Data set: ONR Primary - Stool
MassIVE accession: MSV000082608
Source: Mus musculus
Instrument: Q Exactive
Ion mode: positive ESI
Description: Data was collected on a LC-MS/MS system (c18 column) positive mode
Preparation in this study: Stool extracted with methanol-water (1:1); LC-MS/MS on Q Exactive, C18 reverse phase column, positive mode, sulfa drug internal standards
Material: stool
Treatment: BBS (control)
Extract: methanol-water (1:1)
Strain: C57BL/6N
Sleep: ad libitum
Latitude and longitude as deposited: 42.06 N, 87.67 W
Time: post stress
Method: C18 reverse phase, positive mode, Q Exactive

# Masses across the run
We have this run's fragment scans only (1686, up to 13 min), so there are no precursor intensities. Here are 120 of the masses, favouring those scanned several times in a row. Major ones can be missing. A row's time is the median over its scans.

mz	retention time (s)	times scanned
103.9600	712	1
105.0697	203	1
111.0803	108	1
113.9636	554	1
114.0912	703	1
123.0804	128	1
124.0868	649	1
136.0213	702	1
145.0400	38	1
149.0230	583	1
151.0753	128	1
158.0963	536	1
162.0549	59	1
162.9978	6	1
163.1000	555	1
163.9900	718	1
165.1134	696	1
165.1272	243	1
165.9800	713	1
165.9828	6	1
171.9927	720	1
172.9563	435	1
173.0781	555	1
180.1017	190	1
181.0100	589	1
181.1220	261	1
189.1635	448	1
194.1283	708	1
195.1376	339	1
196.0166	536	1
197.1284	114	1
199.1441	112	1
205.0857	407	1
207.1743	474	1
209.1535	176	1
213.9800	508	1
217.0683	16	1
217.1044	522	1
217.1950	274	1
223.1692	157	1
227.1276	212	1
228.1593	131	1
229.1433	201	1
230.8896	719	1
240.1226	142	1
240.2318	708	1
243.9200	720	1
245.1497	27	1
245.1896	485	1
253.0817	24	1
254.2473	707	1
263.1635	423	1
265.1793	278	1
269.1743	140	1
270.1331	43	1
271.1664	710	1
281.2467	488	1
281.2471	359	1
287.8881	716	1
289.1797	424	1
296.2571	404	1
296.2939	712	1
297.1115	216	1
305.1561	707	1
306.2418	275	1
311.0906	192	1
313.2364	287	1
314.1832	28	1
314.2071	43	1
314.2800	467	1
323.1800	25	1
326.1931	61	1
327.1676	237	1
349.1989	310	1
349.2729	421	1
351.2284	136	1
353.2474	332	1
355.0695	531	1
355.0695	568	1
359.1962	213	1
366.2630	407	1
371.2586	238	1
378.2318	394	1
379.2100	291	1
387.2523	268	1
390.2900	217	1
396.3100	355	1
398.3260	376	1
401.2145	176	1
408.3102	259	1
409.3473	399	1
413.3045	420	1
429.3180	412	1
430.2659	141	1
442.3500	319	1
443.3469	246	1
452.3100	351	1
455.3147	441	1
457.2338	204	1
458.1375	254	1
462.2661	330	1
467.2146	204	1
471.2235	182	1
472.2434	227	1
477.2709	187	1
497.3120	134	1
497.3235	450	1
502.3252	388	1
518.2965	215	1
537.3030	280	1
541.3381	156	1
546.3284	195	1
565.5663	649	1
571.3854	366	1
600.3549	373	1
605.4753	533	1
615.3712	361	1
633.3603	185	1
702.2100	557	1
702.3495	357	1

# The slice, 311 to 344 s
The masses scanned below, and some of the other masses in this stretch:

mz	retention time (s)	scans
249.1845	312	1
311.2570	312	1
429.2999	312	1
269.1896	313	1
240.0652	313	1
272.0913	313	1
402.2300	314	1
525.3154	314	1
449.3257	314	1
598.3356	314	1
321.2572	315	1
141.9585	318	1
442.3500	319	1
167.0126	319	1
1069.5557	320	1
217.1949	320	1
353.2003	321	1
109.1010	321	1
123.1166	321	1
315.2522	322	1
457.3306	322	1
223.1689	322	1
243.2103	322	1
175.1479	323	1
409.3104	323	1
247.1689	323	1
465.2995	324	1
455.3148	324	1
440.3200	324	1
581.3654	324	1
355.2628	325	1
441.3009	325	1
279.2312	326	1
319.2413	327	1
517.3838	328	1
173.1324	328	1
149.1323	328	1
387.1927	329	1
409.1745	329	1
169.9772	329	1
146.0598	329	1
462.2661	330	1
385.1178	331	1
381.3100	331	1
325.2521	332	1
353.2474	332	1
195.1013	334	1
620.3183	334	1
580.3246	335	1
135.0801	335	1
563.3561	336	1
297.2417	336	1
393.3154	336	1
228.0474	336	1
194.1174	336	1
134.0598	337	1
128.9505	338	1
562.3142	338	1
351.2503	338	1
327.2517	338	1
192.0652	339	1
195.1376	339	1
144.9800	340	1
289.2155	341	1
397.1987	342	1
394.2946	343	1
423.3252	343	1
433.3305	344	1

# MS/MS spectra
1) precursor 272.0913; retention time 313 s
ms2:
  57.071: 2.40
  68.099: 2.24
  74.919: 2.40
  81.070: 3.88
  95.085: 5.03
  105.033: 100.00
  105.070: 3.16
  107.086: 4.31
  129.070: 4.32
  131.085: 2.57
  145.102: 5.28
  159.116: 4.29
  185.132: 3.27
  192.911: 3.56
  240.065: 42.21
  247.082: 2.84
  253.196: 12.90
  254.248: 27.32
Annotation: Likely formula C15H13NO4 ([M+H]+, ion C15H14NO4+). Class: Benzene and substituted derivatives.
Possible structures for C15H13NO4 [M+H]+ (probability):
- methyl 3-benzamido-2-hydroxybenzoate, COC(=O)c1cccc(NC(=O)c2ccccc2)c1O, p=0.04
- methyl 2-benzamido-5-hydroxybenzoate, COC(=O)c1cc(O)ccc1NC(=O)c1ccccc1, p=0.03
- COC(=O)c1cc(NC(=O)c2ccccc2)ccc1O (in silico), p=0.03
- not listed, p=0.90
Annotated peaks:
- 240.065 C14H10NO3+ (loss of CH4O)
- 129.070 C10H9+ (loss of C5H5NO4)
- 105.033 C7H5O+ (loss of C8H9NO3)

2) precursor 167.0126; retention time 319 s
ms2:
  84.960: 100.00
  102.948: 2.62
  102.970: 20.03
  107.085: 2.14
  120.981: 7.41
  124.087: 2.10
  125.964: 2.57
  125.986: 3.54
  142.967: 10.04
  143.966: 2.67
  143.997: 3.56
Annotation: Likely inorganic or metal-containing ion.

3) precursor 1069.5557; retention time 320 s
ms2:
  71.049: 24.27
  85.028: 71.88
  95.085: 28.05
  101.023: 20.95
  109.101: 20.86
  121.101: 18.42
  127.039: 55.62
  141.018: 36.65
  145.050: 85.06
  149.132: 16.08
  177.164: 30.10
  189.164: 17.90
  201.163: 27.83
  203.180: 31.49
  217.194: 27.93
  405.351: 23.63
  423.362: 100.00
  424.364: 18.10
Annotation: Likely Soyasaponin bg, CC1=C(O)C(=O)CC(OC2CC(C)(C)CC3C4=CCC5C6(C)CCC(OC7OC(C(=O)O)C(O)C(O)C7OC7OC(CO)C(O)C(O)C7OC7OC(C)C(O)C(O)C7O)C(C)(CO)C6CCC5(C)C4(C)CCC23C)O1 or a close isomer (C54H84O21, [M+H]+).
Possible structures (probability):
- Soyasaponin bg, CC1=C(O)C(=O)CC(OC2CC(C)(C)CC3C4=CCC5C6(C)CCC(OC7OC(C(=O)O)C(O)C(O)C7OC7OC(CO)C(O)C(O)C7OC7OC(C)C(O)C(O)C7O)C(C)(CO)C6CCC5(C)C4(C)CCC23C)O1 as [M+H]+, p=0.21
- Primulic acid, CC1OC(OC2C(OC3CCC4(C)C(CCC5(C)C4CC=C4C6CC(C)(C)CCC6(CO)C(O)CC45C)C3(C)C)OC(C(=O)O)C(OC3OC(COC4OC(CO)C(O)C(O)C4O)C(O)C(O)C3O)C2O)C(O)C(O)C1O as [M+H-2H2O]+, p=0.03
- not listed, p=0.76
Annotated peaks:
- 423.362 C30H47O+
- 405.351 C30H45+
- 217.194 C16H25+
- 203.180 C15H23+
- 189.164 C14H21+
- 177.164 C13H21+
- 149.132 C11H17+
- 145.050 C6H9O4+
- 141.018 C6H5O4+
- 127.039 C6H7O3+
- 121.101 C9H13+
- 109.101 C8H13+
- 101.023 C4H5O3+
- 95.085 C7H11+
- 85.028 C4H5O2+
- 71.049 C4H7O+

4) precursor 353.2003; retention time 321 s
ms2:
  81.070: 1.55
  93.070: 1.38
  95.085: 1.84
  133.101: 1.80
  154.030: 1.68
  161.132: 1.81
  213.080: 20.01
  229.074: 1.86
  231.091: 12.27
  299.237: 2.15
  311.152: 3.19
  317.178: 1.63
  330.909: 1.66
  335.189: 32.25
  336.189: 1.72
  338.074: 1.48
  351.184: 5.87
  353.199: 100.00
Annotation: Likely metal adduct ion.

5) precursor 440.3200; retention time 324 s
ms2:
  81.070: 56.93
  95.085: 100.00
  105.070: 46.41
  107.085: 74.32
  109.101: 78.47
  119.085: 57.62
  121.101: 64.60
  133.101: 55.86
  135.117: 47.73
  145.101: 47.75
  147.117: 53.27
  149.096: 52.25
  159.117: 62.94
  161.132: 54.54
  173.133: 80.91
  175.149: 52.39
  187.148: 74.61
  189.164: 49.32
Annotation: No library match. Formula candidates: C21H46NO8+, score 0.29; C25H46NO3S+, score 0.28. By mass alone: 173.133 C13H17+, 161.132 C12H17+, 159.117 C12H15+, 149.096 C10H13O+, 147.117 C11H15+, 145.101 C11H13+, 135.117 C10H15+, 133.101 C10H13+, 121.101 C9H13+, 119.085 C9H11+, 109.101 C8H13+, 107.085 C8H11+, 105.070 C8H9+, 95.085 C7H11+, 81.070 C6H9+.

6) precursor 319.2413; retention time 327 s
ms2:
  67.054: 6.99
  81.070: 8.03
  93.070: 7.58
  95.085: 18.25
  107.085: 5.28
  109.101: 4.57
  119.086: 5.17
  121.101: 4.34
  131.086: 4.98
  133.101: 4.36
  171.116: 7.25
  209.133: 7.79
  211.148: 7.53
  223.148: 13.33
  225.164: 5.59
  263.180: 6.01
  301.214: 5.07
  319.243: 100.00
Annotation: Ion formula probably C24H31+. This ion alone may not settle the call.
Annotated peaks:
- 319.243 C24H31+ precursor
- 263.180 C20H23+ (loss of C4H8)
- 225.164 C17H21+ (loss of C7H10)
- 223.148 C17H19+ (loss of C7H12)
- 211.148 C16H19+ (loss of C8H12)
- 209.133 C16H17+ (loss of C8H14)
- 171.116 C13H15+ (loss of C11H16)
- 133.101 C10H13+ (loss of C14H18)
- 131.086 C10H11+ (loss of C14H20)
- 121.101 C9H13+ (loss of C15H18)
- 119.086 C9H11+
- 109.101 C8H13+
- 107.085 C8H11+
- 95.085 C7H11+
- 93.070 C7H9+
- 81.070 C6H9+
- 67.054 C5H7+

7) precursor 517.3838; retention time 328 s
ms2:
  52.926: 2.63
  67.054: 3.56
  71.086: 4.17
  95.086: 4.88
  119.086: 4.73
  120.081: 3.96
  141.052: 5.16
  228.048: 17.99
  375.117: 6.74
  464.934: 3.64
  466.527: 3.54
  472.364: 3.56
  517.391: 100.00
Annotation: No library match. No formula scored well. Mass differences fit CH3NO to 472.364. By mass alone: 120.081 C8H10N+, 119.086 C9H11+, 95.086 C7H11+, 71.086 C5H11+, 67.054 C5H7+.

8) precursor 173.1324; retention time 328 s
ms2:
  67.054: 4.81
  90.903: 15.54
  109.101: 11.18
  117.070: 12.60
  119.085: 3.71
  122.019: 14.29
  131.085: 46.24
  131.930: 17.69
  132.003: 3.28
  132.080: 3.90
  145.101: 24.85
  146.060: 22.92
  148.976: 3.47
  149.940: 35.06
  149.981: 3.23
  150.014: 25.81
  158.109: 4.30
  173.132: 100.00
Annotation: Ion formula C13H17+; adduct and structure open. Possibly formed in the source.

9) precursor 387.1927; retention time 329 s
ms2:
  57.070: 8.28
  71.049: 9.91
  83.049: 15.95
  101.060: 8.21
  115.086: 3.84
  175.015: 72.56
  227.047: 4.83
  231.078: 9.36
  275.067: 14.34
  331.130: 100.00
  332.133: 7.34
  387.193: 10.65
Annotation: Ion formula probably C21H27N2O5+.
Annotated peaks:
- 387.193 C21H27N2O5+ precursor
- 331.130 C17H19N2O5+ (loss of C4H8)
- 275.067 C13H11N2O5+ (loss of C8H16)
- 101.060 C5H9O2+
- 83.049 C5H7O+
- 71.049 C4H7O+
- 57.070 C4H9+

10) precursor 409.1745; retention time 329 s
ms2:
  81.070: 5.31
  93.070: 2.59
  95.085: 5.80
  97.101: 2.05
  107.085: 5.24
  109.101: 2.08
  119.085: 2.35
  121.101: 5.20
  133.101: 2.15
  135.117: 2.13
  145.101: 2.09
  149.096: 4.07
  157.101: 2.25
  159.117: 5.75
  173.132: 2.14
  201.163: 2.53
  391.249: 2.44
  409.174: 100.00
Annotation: Ion formula probably C21H26N2NaO5+. This ion alone may not settle the call.
Annotated peaks:
- 409.174 C21H26N2NaO5+ precursor
- 201.163 C15H21+
- 173.132 C13H17+
- 159.117 C12H15+
- 157.101 C12H13+
- 149.096 C10H13O+
- 145.101 C11H13+
- 135.117 C10H15+
- 133.101 C10H13+
- 121.101 C9H13+
- 119.085 C9H11+
- 109.101 C8H13+
- 107.085 C8H11+
- 97.101 C7H13+
- 95.085 C7H11+
- 93.070 C7H9+
- 81.070 C6H9+

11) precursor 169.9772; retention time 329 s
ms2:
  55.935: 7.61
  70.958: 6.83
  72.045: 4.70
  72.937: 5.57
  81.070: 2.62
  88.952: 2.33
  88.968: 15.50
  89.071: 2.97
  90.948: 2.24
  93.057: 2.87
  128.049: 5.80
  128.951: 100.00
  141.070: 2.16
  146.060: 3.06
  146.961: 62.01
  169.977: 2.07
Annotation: Likely inorganic or metal-containing ion.

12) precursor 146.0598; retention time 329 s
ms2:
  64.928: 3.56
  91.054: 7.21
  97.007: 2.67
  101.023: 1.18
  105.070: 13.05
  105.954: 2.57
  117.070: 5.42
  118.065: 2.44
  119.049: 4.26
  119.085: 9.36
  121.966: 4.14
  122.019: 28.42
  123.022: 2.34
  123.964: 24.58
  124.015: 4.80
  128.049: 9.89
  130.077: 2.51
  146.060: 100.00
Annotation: Ion formula C9H8NO+; adduct and structure open.

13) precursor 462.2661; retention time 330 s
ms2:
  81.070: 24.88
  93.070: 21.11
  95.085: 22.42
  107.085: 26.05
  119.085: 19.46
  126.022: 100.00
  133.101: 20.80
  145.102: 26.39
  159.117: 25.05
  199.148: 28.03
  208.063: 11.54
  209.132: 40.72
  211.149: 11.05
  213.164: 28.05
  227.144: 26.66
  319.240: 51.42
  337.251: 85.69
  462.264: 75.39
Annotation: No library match. No formula scored well. By mass alone: 159.117 C12H15+, 145.102 C11H13+, 133.101 C10H13+, 119.085 C9H11+, 107.085 C8H11+, 95.085 C7H11+, 93.070 C7H9+, 81.070 C6H9+.

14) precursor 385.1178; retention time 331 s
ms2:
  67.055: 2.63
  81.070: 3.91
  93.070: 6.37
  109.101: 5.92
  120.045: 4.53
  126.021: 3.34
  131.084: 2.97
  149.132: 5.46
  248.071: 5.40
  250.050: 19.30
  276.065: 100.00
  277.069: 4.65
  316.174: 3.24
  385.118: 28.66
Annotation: Likely formula C23H16N2O4 ([M+H]+, ion C23H17N2O4+).
Possible structures for C23H16N2O4 [M+H]+ (probability):
- O=C1C2=CN(c3ccc(O)cc3)C(=O)c3ccccc3NC2Oc2ccccc21, p=0.11
- O=C1c2ccccc2NC(c2coc3ccccc3c2=O)N1c1ccccc1O (in silico), p=0.04
- not listed, p=0.85
Annotated peaks:
- 385.118 C23H17N2O4+ precursor
- 276.065 C17H10NO3+ (loss of C6H7NO)
- 250.050 C15H8NO3+ (loss of C8H9NO)
- 248.071 C16H10NO2+ (loss of C7H7NO2)
- 120.045 C7H6NO+
- 93.070 C7H9+

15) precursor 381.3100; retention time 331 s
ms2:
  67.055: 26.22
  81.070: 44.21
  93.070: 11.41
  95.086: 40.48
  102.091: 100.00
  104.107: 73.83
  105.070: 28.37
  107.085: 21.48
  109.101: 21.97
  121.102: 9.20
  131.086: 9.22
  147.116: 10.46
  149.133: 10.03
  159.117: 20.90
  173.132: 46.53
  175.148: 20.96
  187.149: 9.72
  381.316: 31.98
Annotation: Ion formula probably C22H41N2O3+. The call may need more than this one scan.
Annotated peaks:
- 187.149 C14H19+
- 175.148 C13H19+
- 173.132 C13H17+
- 159.117 C12H15+
- 149.133 C11H17+
- 147.116 C11H15+
- 131.086 C10H11+
- 121.102 C9H13+
- 109.101 C8H13+
- 107.085 C8H11+
- 105.070 C8H9+
- 104.107 C5H14NO+
- 102.091 C5H12NO+
- 95.086 C7H11+
- 93.070 C7H9+
- 81.070 C6H9+
- 67.055 C5H7+

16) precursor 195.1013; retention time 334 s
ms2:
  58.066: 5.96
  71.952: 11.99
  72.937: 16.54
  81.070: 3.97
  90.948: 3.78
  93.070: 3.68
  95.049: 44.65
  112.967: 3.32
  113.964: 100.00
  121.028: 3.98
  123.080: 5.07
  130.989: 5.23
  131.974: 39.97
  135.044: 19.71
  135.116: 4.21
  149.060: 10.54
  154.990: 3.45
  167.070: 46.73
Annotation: Likely formula C11H14O3 ([M+H]+, ion C11H15O3+). Much of the strong signal is not assigned to this ion.

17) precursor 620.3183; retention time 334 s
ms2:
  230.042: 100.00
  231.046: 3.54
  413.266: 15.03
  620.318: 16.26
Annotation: Ion formula probably C29H51NO11P+. This ion alone may not settle the call.
Annotated peaks:
- 620.318 C29H51NO11P+ precursor
- 230.042 C5H13NO7P+

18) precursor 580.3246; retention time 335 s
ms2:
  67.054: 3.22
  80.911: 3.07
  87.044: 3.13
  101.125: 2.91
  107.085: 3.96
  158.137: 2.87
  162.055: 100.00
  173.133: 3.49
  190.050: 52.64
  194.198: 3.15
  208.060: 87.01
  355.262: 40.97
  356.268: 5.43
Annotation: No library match. Formula candidates: C34H46NO7+, score 0.24.

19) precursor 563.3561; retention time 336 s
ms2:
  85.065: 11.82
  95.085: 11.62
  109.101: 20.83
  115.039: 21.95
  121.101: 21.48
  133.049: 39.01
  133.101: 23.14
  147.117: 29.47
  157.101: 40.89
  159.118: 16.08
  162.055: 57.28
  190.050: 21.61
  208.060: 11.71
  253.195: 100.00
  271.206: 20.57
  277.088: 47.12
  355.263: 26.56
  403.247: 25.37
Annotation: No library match. No formula scored well. By mass alone: 157.101 C12H13+, 147.117 C11H15+, 133.101 C10H13+, 121.101 C9H13+, 115.039 C5H7O3+, 109.101 C8H13+, 95.085 C7H11+, 85.065 C5H9O+.

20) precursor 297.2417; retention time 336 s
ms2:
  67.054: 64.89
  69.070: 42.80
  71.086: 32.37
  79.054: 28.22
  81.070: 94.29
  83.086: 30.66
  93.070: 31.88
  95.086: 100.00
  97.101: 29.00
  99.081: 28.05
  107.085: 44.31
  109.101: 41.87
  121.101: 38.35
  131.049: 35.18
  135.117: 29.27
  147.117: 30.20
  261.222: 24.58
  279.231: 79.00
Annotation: Tentatively the lipid FA 18:1;O2 (C18H34O4, [M+H-H2O]+).
Annotated peaks:
- 279.231 C18H31O2+ (loss of H2O)
- 261.222 C18H29O+ (loss of 2 H2O)
- 147.117 C11H15+
- 135.117 C10H15+ (loss of C8H18O3)
- 121.101 C9H13+ (loss of C9H20O3)
- 109.101 C8H13+ (loss of C10H20O3)
- 107.085 C8H11+ (loss of C10H22O3)
- 99.081 C6H11O+ (loss of C12H22O2)
- 97.101 C7H13+
- 95.086 C7H11+
- 93.070 C7H9+
- 83.086 C6H11+
- 81.070 C6H9+
- 79.054 C6H7+
- 71.086 C5H11+
- 69.070 C5H9+
- 67.054 C5H7+

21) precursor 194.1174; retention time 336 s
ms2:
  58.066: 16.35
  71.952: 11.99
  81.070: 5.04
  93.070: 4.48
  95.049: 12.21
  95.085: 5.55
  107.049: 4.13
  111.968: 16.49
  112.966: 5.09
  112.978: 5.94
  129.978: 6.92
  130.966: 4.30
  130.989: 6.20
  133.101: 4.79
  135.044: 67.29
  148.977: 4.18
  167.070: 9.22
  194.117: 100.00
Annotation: Likely formula C11H16NO2 ([M]+, ion C11H16NO2+).
Possible structures for C11H16NO2 [M]+ (probability):
- (4-carboxyphenyl)methyl-trimethylazanium, C[N+](C)(C)Cc1ccc(C(=O)O)cc1, p=0.48
- (3-carboxyphenyl)methyl-trimethylazanium, C[N+](C)(C)Cc1cccc(C(=O)O)c1, p=0.03
- not listed, p=0.49
Annotated peaks:
- 194.117 C11H16NO2+ precursor
- 135.044 C8H7O2+ (loss of C3H9N)
- 133.101 C10H13+ (loss of CH3NO2)
- 107.049 C7H7O+ (loss of C4H9NO)
- 95.085 C7H11+ (loss of C4H5NO2)
- 95.049 C6H7O+ (loss of C5H9NO)
- 93.070 C7H9+ (loss of C4H7NO2)
- 81.070 C6H9+ (loss of C5H7NO2)
- 58.066 C3H8N+ (loss of C8H8O2)

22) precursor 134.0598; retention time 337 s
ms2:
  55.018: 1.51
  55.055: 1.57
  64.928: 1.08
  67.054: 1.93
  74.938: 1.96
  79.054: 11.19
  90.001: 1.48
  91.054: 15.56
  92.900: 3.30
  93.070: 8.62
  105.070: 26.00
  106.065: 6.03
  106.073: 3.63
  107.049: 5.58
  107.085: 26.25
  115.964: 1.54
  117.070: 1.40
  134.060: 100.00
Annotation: Likely formula C8H7NO ([M+H]+, ion C8H8NO+).

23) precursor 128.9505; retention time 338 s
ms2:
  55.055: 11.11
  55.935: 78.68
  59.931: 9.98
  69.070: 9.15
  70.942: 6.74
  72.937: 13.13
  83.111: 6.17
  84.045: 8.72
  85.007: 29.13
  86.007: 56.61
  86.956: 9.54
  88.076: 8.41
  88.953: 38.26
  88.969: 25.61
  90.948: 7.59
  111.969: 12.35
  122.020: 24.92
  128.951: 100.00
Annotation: Likely inorganic or metal-containing ion.

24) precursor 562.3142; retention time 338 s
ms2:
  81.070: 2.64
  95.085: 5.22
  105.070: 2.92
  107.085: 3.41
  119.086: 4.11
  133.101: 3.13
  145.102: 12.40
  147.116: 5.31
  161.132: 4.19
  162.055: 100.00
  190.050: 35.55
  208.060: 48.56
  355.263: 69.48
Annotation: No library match. Formula candidates: C27H49NO9P+, score 0.41; C34H44NO6+, score 0.22. By mass alone: 147.116 C11H15+, 145.102 C11H13+, 95.085 C7H11+.

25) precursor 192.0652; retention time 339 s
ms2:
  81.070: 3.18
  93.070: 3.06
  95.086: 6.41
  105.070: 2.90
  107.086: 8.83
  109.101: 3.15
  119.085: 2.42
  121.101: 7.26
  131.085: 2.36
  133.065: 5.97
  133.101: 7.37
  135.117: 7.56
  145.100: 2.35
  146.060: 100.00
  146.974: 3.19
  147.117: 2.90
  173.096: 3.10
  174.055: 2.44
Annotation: Likely formula C10H9NO3 ([M+H]+, ion C10H10NO3+).
Possible structures for C10H9NO3 [M+H]+ (probability):
- 5-hydroxyindole-3-acetic acid, O=C(O)Cc1c[nH]c2ccc(O)cc12, p=0.20
- (2-oxo-2,3-dihydro-1H-indol-3-yl)acetic acid, O=C(O)CC1C(O)=Nc2ccccc21, p=0.12
- not listed, p=0.68
Annotated peaks:
- 146.060 C9H8NO+ (loss of CH2O2)
- 133.065 C9H9O+ (loss of CHNO2)

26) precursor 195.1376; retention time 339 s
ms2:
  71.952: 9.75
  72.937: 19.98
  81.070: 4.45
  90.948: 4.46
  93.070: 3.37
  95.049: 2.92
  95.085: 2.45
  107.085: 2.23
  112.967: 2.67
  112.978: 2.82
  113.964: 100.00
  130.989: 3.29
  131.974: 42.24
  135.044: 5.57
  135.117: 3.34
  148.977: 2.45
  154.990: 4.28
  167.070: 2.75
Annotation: Likely formula C12H18O2 ([M+H]+, ion C12H19O2+). Much of the strong signal is not assigned to this ion.

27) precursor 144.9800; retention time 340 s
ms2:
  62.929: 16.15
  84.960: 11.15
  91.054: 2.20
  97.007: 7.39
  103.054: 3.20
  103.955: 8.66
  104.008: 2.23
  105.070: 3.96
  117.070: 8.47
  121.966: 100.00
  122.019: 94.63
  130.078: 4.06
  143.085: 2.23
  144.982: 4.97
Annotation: Likely inorganic or metal-containing ion.

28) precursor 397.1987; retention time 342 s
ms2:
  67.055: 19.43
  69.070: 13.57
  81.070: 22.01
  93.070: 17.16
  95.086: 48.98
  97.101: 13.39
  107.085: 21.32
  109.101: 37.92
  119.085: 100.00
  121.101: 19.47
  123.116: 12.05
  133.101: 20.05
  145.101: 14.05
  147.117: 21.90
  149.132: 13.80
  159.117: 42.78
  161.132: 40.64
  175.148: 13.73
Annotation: Ion formula probably C24H29O5+. A better scan would help confirm this.
Annotated peaks:
- 175.148 C13H19+
- 161.132 C12H17+
- 159.117 C12H15+
- 149.132 C11H17+
- 147.117 C11H15+
- 145.101 C11H13+
- 133.101 C10H13+
- 123.116 C9H15+
- 121.101 C9H13+
- 119.085 C9H11+
- 109.101 C8H13+
- 107.085 C8H11+
- 97.101 C7H13+
- 95.086 C7H11+
- 93.070 C7H9+
- 81.070 C6H9+
- 69.070 C5H9+
- 67.055 C5H7+

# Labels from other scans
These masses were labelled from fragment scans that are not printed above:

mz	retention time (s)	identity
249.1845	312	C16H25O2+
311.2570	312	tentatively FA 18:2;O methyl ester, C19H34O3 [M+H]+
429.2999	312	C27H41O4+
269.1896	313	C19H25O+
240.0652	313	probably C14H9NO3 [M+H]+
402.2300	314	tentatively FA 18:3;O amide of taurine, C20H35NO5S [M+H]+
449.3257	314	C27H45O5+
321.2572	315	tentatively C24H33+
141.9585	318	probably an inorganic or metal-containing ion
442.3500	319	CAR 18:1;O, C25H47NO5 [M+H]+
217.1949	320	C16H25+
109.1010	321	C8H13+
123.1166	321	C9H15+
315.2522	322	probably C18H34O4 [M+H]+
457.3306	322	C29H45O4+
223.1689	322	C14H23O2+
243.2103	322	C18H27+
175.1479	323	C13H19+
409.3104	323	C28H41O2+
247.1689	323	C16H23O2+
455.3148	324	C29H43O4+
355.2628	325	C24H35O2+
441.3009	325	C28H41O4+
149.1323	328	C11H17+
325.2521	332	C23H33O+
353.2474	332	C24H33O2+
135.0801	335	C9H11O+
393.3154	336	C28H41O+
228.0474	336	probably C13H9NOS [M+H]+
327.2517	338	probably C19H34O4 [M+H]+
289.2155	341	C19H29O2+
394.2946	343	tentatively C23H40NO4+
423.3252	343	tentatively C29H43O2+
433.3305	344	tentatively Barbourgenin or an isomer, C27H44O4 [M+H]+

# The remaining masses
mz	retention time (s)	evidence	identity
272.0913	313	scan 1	probably C15H13NO4 [M+H]+
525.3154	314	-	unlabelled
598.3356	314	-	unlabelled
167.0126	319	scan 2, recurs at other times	probably an inorganic or metal-containing ion (perhaps background, or a peak's tail)
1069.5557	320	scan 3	likely Soyasaponin bg or an isomer, C54H84O21 [M+H]+
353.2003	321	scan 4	probably a metal adduct ion
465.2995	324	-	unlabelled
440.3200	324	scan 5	unlabelled
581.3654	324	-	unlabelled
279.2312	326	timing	probably [M+H-2H2O]+ of the molecule that gives 315.2522 (C18H34O4)
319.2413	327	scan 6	tentatively C24H31+
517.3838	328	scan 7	unlabelled
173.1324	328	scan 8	probably C13H17+
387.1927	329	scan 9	tentatively C21H27N2O5+
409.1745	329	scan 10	tentatively C21H26N2NaO5+
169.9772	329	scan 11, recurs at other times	probably an inorganic or metal-containing ion (perhaps background, or a peak's tail)
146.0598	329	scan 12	probably C9H8NO+
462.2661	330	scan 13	unlabelled
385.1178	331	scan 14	probably C23H16N2O4 [M+H]+
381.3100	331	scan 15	tentatively C22H41N2O3+
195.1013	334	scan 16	probably C11H14O3 [M+H]+ (the spectrum may be mixed)
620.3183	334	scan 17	tentatively C29H51NO11P+
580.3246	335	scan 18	unlabelled
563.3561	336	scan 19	unlabelled
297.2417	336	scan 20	tentatively FA 18:1;O2, C18H34O4 [M+H-H2O]+
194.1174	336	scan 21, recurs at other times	probably C11H16NO2 [M]+ (perhaps background, or a peak's tail)
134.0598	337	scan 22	probably C8H7NO [M+H]+
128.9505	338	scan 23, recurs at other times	probably an inorganic or metal-containing ion (perhaps background, or a peak's tail)
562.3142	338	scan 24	unlabelled
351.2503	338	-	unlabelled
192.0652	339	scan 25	probably C10H9NO3 [M+H]+
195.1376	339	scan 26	probably C12H18O2 [M+H]+ (the spectrum may be mixed)
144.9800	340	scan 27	probably an inorganic or metal-containing ion
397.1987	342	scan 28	tentatively C24H29O5+

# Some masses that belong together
- At 322 s, 2 masses probably come from one molecule, C18H34O4: 315.2522 [M+H]+ and 279.2312 [M+H-2H2O]+.